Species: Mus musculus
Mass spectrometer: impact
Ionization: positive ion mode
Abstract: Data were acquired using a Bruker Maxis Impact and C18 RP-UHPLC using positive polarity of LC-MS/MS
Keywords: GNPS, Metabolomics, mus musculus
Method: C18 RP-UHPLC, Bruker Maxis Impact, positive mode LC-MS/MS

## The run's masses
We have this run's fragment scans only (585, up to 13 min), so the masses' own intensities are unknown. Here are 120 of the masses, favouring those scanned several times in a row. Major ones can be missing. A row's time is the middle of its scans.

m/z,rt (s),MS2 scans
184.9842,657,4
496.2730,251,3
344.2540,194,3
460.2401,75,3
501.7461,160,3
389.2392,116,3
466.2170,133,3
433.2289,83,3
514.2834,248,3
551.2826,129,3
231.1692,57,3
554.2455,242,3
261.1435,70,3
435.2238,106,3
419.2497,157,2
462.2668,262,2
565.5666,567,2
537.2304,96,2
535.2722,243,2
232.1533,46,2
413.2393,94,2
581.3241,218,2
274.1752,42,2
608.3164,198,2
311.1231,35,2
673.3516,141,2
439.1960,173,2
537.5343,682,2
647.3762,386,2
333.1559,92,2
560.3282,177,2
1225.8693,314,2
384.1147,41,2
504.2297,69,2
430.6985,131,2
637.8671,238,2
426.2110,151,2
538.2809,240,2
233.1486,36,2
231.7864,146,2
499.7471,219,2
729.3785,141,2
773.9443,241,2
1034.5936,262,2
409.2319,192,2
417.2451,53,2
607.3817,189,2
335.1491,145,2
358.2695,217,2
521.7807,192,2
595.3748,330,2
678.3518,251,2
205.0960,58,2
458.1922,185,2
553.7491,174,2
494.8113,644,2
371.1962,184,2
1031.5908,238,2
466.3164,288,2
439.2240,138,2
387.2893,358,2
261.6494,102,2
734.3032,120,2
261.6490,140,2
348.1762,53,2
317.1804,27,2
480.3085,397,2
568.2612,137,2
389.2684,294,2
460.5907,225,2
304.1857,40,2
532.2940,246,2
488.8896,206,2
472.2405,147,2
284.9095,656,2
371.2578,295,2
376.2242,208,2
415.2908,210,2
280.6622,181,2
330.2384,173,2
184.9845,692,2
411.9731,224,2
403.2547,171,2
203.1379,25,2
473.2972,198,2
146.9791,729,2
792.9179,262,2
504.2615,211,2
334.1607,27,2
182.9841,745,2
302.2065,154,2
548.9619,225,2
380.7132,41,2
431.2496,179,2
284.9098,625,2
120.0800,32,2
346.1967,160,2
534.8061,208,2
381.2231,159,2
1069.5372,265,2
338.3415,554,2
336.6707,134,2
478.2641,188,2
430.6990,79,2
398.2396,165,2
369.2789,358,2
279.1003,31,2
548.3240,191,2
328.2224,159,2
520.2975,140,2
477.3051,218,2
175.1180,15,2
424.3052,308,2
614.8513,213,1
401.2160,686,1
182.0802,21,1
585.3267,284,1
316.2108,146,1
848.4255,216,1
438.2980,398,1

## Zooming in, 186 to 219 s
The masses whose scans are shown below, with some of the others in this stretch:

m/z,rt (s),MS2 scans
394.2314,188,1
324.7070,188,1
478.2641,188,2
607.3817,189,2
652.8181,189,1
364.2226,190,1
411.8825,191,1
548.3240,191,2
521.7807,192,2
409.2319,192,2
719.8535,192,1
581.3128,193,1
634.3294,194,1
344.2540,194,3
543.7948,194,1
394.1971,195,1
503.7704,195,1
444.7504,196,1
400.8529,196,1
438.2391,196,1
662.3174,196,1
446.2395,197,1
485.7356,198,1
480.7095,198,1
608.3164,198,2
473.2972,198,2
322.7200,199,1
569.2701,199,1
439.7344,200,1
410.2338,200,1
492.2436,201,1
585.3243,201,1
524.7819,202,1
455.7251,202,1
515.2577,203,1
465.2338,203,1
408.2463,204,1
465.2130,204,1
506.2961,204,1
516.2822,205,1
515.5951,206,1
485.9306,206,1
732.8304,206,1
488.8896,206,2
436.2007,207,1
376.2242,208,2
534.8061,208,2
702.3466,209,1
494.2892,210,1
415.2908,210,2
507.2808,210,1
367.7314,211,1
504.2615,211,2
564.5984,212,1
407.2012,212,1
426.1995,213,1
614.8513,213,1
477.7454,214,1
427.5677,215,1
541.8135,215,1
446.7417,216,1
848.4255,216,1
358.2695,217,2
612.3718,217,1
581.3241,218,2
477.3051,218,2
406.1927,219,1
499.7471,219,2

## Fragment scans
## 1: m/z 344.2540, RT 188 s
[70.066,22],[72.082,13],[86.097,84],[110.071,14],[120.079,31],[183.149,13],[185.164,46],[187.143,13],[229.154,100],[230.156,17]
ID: Ion C17H34N3O4+, likely [M+H]+ of C17H33N3O4; structure open. Confidence 0.96.
Annotated peaks:
- 229.154: C11H21N2O3+
- 187.143: C9H19N2O2+
- 185.164: C10H21N2O+
- 183.149: C10H19N2O+
- 110.071: C5H8N3+
- 86.097: C5H12N+

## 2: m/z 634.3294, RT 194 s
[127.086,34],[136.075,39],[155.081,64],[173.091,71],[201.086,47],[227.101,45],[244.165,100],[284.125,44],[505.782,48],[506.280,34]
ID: Low-mass fragments fit 173.091 C7H13N2O3+, 136.075 C8H10NO+. No formula scored well. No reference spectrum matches.

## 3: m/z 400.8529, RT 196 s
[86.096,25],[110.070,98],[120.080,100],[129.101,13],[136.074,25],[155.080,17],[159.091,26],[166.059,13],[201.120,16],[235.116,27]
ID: Low-mass fragments fit 159.091 C10H11N2+, 110.070 C5H8N3+, 86.096 C5H12N+. No formula scored well. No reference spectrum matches.

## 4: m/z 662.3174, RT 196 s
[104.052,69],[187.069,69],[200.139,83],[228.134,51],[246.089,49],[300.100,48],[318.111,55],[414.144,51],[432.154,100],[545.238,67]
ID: Ion C27H48N7O10S+, likely [M+H]+ of C27H47N7O10S; structure open. Confidence 0.88. Class: Carboxylic acids and derivatives.
Annotated peaks:
- 432.154: C18H28N2O8S+•
- 414.144: C18H26N2O7S+•
- 200.139: C9H18N3O2+
- 187.069: C5H9N5O3+•
- 104.052: C4H10NS+

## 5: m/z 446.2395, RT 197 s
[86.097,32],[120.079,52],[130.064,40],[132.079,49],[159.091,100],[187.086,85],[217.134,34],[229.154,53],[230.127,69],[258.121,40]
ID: Ion C22H32N5O5+, likely [M+H]+ of C22H31N5O5; structure open. Confidence 0.96. Class: Polypeptides.
Chance of each structure for C22H31N5O5 [M+H]+:
- CC(N)C(=O)NC(Cc1c[nH]c2ccccc12)C(=O)NC(C)C(=O)NC(C(=O)O)C(C)C (in silico): 21%
- other: 79%
Annotated peaks:
- 258.121: C14H16N3O2+
- 230.127: C13H16N3O+
- 229.154: C11H21N2O3+
- 187.086: C11H11N2O+
- 159.091: C10H11N2+
- 132.079: C9H10N+
- 130.064: C9H8N+
- 86.097: C5H12N+

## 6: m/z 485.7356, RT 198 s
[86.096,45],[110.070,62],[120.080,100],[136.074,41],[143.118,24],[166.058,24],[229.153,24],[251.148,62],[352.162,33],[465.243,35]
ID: Low-mass fragments fit 143.118 C7H15N2O+, 110.070 C5H8N3+, 86.096 C5H12N+. No formula scored well. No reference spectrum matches.

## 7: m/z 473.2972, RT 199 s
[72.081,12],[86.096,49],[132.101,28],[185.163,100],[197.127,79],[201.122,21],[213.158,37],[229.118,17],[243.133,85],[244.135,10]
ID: Ion C22H41N4O7+, likely [M+H]+ of C22H40N4O7; structure open. Confidence 0.99.
Annotated peaks:
- 243.133: C11H19N2O4+
- 229.118: C10H17N2O4+
- 213.158: C11H21N2O2+
- 201.122: C9H17N2O3+
- 197.127: C10H17N2O2+
- 185.163: C10H21N2O+
- 132.101: C6H14NO2+
- 86.096: C5H12N+

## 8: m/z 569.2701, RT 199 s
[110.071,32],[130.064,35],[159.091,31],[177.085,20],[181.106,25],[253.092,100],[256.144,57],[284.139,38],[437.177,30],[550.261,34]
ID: Low-mass fragments fit 159.091 C10H11N2+, 130.064 C9H8N+, 110.071 C5H8N3+. Ranked ion formulas (unconfirmed): C27H41N2O11+, score 0.08. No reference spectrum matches.

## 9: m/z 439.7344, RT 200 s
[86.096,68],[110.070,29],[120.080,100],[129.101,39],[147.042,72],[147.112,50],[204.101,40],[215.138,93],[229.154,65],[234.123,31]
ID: Low-mass fragments fit 147.112 C6H15N2O2+, 110.070 C5H8N3+, 86.096 C5H12N+. No formula scored well. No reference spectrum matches.

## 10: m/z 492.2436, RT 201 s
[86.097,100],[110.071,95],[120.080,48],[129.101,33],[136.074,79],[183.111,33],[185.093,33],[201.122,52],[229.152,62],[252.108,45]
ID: Ion formula probably C23H34N5O7+. This spectrum alone may not be enough to confirm it. Confidence 0.60.
Chance of each structure for C23H33N5O7 [M+H]+:
- CC(C)C(NC(=O)CN)C(=O)N1CC(O)CC1C(=O)NCC(=O)NC(Cc1ccccc1)C(=O)O (in silico): 10%
- other: 90%
Annotated peaks:
- 252.108: C10H14N5O3+
- 201.122: C9H17N2O3+
- 185.093: C11H11N3+•
- 183.111: C9H15N2O2+
- 136.074: C8H10NO+
- 110.071: C5H8N3+
- 86.097: C5H12N+

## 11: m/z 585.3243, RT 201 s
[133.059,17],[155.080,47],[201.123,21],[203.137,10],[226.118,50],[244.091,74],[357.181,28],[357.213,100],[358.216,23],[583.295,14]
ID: Ion C26H45N6O9+, likely [M+H]+ of C26H44N6O9; structure open. Confidence 0.94. Class: Polypeptides.
Annotated peaks:
- 244.091: C9H14N3O5+
- 226.118: C10H16N3O3+
- 203.137: C9H19N2O3+
- 201.123: C9H17N2O3+
- 155.080: C7H11N2O2+
- 133.059: C4H9N2O3+

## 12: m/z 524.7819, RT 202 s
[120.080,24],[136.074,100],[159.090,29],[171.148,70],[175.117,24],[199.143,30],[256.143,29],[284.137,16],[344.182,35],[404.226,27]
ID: Low-mass fragments fit 159.090 C10H11N2+. No formula scored well. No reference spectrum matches.

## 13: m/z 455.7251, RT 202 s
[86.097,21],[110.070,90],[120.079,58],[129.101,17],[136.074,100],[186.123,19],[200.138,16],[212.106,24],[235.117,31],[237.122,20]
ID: Low-mass fragments fit 110.070 C5H8N3+. No formula scored well. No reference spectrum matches.

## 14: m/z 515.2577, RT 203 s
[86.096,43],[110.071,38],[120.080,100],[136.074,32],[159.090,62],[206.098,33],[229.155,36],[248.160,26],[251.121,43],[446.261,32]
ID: Low-mass fragments fit 159.090 C10H11N2+, 110.071 C5H8N3+, 86.096 C5H12N+. No formula scored well. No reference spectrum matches.

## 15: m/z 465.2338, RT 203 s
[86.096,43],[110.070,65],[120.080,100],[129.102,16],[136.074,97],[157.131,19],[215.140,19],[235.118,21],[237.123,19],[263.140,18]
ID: Ion formula probably C22H33N4O7+. Confidence 0.52.
Annotated peaks:
- 237.123: C12H17N2O3+
- 235.118: C11H15N4O2+
- 215.140: C13H17N3+•
- 136.074: C8H10NO+
- 110.070: C5H8N3+
- 86.096: C5H12N+

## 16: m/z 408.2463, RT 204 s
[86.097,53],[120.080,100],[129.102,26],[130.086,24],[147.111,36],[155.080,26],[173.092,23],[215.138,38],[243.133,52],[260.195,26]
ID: Low-mass fragments fit 147.111 C6H15N2O2+, 130.086 C6H12NO2+, 86.097 C5H12N+. No formula scored well. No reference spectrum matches.

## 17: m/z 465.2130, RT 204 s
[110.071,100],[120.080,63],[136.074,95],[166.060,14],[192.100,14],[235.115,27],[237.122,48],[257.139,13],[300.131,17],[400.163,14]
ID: Low-mass fragments fit 110.071 C5H8N3+. Ranked ion formulas (unconfirmed): C25H29N4O5+, score 0.40. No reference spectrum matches.

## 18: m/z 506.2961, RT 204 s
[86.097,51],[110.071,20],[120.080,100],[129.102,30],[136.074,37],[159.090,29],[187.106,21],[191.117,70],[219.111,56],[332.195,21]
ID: Low-mass fragments fit 86.097 C5H12N+. No formula scored well. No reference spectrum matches.

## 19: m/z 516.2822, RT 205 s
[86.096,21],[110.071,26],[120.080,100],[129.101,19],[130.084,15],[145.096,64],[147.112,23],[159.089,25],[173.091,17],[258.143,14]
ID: Low-mass fragments fit 173.091 C7H13N2O3+, 147.112 C6H15N2O2+, 145.096 C6H13N2O2+, 86.096 C5H12N+. No formula scored well. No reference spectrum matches.

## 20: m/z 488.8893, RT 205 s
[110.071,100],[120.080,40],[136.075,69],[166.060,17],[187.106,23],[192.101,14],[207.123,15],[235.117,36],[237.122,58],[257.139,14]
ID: Low-mass fragments fit 110.071 C5H8N3+. No formula scored well. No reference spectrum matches.

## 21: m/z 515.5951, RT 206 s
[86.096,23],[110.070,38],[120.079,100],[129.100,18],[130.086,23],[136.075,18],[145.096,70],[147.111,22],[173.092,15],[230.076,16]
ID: Low-mass fragments fit 145.096 C6H13N2O2+, 136.075 C8H10NO+, 130.086 C6H12NO2+, 110.070 C5H8N3+, 86.096 C5H12N+. No formula scored well. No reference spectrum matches.

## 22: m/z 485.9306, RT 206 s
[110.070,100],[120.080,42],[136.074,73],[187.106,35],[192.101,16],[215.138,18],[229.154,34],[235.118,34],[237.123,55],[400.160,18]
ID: Low-mass fragments fit 110.070 C5H8N3+. No formula scored well. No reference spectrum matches.

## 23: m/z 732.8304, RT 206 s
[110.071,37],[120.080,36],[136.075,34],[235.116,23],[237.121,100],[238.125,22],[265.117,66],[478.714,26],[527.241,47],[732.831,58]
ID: No formula scored well. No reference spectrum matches.

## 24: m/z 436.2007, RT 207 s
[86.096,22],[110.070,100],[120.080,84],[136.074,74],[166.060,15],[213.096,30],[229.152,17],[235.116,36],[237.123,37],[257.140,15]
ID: Low-mass fragments fit 110.070 C5H8N3+, 86.096 C5H12N+. No formula scored well. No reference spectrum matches.

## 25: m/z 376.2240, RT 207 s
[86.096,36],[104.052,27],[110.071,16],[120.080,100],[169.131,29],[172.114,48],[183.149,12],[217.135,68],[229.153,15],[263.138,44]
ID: Low-mass fragments fit 110.071 C5H8N3+, 86.096 C5H12N+. No formula scored well. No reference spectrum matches.

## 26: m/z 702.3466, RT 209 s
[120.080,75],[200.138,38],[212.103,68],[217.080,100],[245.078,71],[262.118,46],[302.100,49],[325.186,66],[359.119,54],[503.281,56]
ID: No formula scored well. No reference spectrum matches.

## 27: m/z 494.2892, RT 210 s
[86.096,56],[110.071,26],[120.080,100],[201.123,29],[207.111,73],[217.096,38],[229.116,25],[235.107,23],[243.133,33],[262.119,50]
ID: Low-mass fragments fit 86.096 C5H12N+. No formula scored well. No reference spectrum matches.

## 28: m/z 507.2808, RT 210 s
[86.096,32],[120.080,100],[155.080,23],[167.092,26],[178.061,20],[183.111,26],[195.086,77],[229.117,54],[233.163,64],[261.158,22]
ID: Ion C25H39N4O7+, likely [M+H]+ of C25H38N4O7; structure open. Confidence 0.96. Class: Polypeptides.
Chance of each structure for C25H38N4O7 [M+H]+:
- CC(C)CC(NC(=O)C(N)Cc1ccccc1)C(=O)NC(CCC(=O)O)C(=O)NC(C(=O)O)C(C)C (in silico): 7%
- CCC(C)C(NC(=O)C(N)Cc1ccccc1)C(=O)NC(CCC(=O)O)C(=O)NC(C(=O)O)C(C)C (in silico): 4%
- other: 89%
Annotated peaks:
- 261.158: C15H21N2O2+
- 233.163: C14H21N2O+
- 229.117: C10H17N2O4+
- 195.086: C8H11N4O2+
- 183.111: C9H15N2O2+
- 178.061: C8H8N3O2+
- 167.092: C7H11N4O+
- 155.080: C7H11N2O2+
- 86.096: C5H12N+

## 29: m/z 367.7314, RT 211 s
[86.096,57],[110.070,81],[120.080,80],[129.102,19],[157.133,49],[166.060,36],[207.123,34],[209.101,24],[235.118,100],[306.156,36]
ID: Low-mass fragments fit 157.133 C8H17N2O+, 110.070 C5H8N3+, 86.096 C5H12N+. No formula scored well. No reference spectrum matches.

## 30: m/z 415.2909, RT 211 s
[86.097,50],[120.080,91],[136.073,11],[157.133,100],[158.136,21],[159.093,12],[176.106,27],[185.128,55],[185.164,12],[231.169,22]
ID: Ion formula probably C20H39N4O5+. Confidence 0.68.
Annotated peaks:
- 231.169: C11H23N2O3+
- 185.164: C10H21N2O+
- 185.128: C9H17N2O2+
- 176.106: C11H14NO+
- 157.133: C8H17N2O+
- 86.097: C5H12N+

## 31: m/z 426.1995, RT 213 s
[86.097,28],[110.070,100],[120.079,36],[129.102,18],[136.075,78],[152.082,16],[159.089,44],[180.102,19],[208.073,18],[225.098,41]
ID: Low-mass fragments fit 110.070 C5H8N3+. No formula scored well. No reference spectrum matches.

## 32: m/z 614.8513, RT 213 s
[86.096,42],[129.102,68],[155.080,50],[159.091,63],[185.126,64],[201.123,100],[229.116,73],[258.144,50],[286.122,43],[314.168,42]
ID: Low-mass fragments fit 159.091 C10H11N2+, 86.096 C5H12N+. No formula scored well. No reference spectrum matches.

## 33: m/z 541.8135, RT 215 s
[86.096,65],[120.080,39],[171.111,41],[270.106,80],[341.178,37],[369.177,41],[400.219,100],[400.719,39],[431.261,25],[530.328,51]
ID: Low-mass fragments fit 86.096 C5H12N+. No formula scored well. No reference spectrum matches.

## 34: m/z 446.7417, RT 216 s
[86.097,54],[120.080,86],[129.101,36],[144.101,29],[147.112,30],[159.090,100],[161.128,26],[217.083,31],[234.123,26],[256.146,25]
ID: Low-mass fragments fit 161.128 C7H17N2O2+, 159.090 C10H11N2+, 147.112 C6H15N2O2+, 86.097 C5H12N+. No formula scored well. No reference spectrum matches.

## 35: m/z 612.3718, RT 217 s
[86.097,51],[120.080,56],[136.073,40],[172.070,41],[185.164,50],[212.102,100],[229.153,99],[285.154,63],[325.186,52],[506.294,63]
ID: Ion C28H50N7O8+, likely [M+H]+ of C28H49N7O8; structure open. This scan alone may not settle the call. Confidence 0.81.
Annotated peaks:
- 506.294: C25H40N5O6+
- 229.153: C11H21N2O3+
- 212.102: C9H14N3O3+
- 185.164: C10H21N2O+
- 172.070: C6H10N3O3+
- 86.097: C5H12N+

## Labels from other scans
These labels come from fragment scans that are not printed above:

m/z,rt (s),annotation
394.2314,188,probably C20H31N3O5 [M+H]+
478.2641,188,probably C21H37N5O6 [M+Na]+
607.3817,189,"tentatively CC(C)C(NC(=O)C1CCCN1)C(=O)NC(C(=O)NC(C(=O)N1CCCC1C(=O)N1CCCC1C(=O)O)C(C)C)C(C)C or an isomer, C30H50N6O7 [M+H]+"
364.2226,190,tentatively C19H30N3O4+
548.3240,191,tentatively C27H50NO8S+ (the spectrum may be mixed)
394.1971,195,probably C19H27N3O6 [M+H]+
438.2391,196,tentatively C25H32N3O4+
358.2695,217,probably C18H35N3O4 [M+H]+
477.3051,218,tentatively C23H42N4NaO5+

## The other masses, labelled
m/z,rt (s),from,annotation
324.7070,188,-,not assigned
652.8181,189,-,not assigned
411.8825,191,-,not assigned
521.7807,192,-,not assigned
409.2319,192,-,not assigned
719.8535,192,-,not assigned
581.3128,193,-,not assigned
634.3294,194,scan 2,not assigned
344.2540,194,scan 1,probably C17H33N3O4 [M+H]+
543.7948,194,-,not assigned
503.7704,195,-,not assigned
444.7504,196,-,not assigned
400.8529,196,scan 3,not assigned
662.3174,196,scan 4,probably C27H47N7O10S [M+H]+
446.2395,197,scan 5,probably C22H31N5O5 [M+H]+
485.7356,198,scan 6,not assigned
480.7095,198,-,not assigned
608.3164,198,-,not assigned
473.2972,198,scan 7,probably C22H40N4O7 [M+H]+
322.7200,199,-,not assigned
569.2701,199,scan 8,not assigned
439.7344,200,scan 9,not assigned
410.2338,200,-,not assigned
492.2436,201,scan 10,tentatively C23H34N5O7+
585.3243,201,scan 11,probably C26H44N6O9 [M+H]+
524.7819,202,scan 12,not assigned
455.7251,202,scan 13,not assigned
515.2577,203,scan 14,not assigned
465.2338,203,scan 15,tentatively C22H33N4O7+
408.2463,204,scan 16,not assigned
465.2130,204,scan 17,not assigned
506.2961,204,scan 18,not assigned
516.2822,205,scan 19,not assigned
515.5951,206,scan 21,not assigned
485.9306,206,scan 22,not assigned
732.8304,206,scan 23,not assigned
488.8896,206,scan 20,not assigned
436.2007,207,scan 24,not assigned
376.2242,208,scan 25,not assigned
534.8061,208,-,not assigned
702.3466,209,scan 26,not assigned
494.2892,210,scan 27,not assigned
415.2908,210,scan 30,tentatively C20H39N4O5+
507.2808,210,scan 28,probably C25H38N4O7 [M+H]+
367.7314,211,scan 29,not assigned
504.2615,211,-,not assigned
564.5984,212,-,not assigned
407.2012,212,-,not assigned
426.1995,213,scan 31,not assigned
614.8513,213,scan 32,not assigned
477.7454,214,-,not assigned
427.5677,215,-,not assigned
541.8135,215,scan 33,not assigned
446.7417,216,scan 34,not assigned
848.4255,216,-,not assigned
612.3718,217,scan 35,probably C28H49N7O8 [M+H]+
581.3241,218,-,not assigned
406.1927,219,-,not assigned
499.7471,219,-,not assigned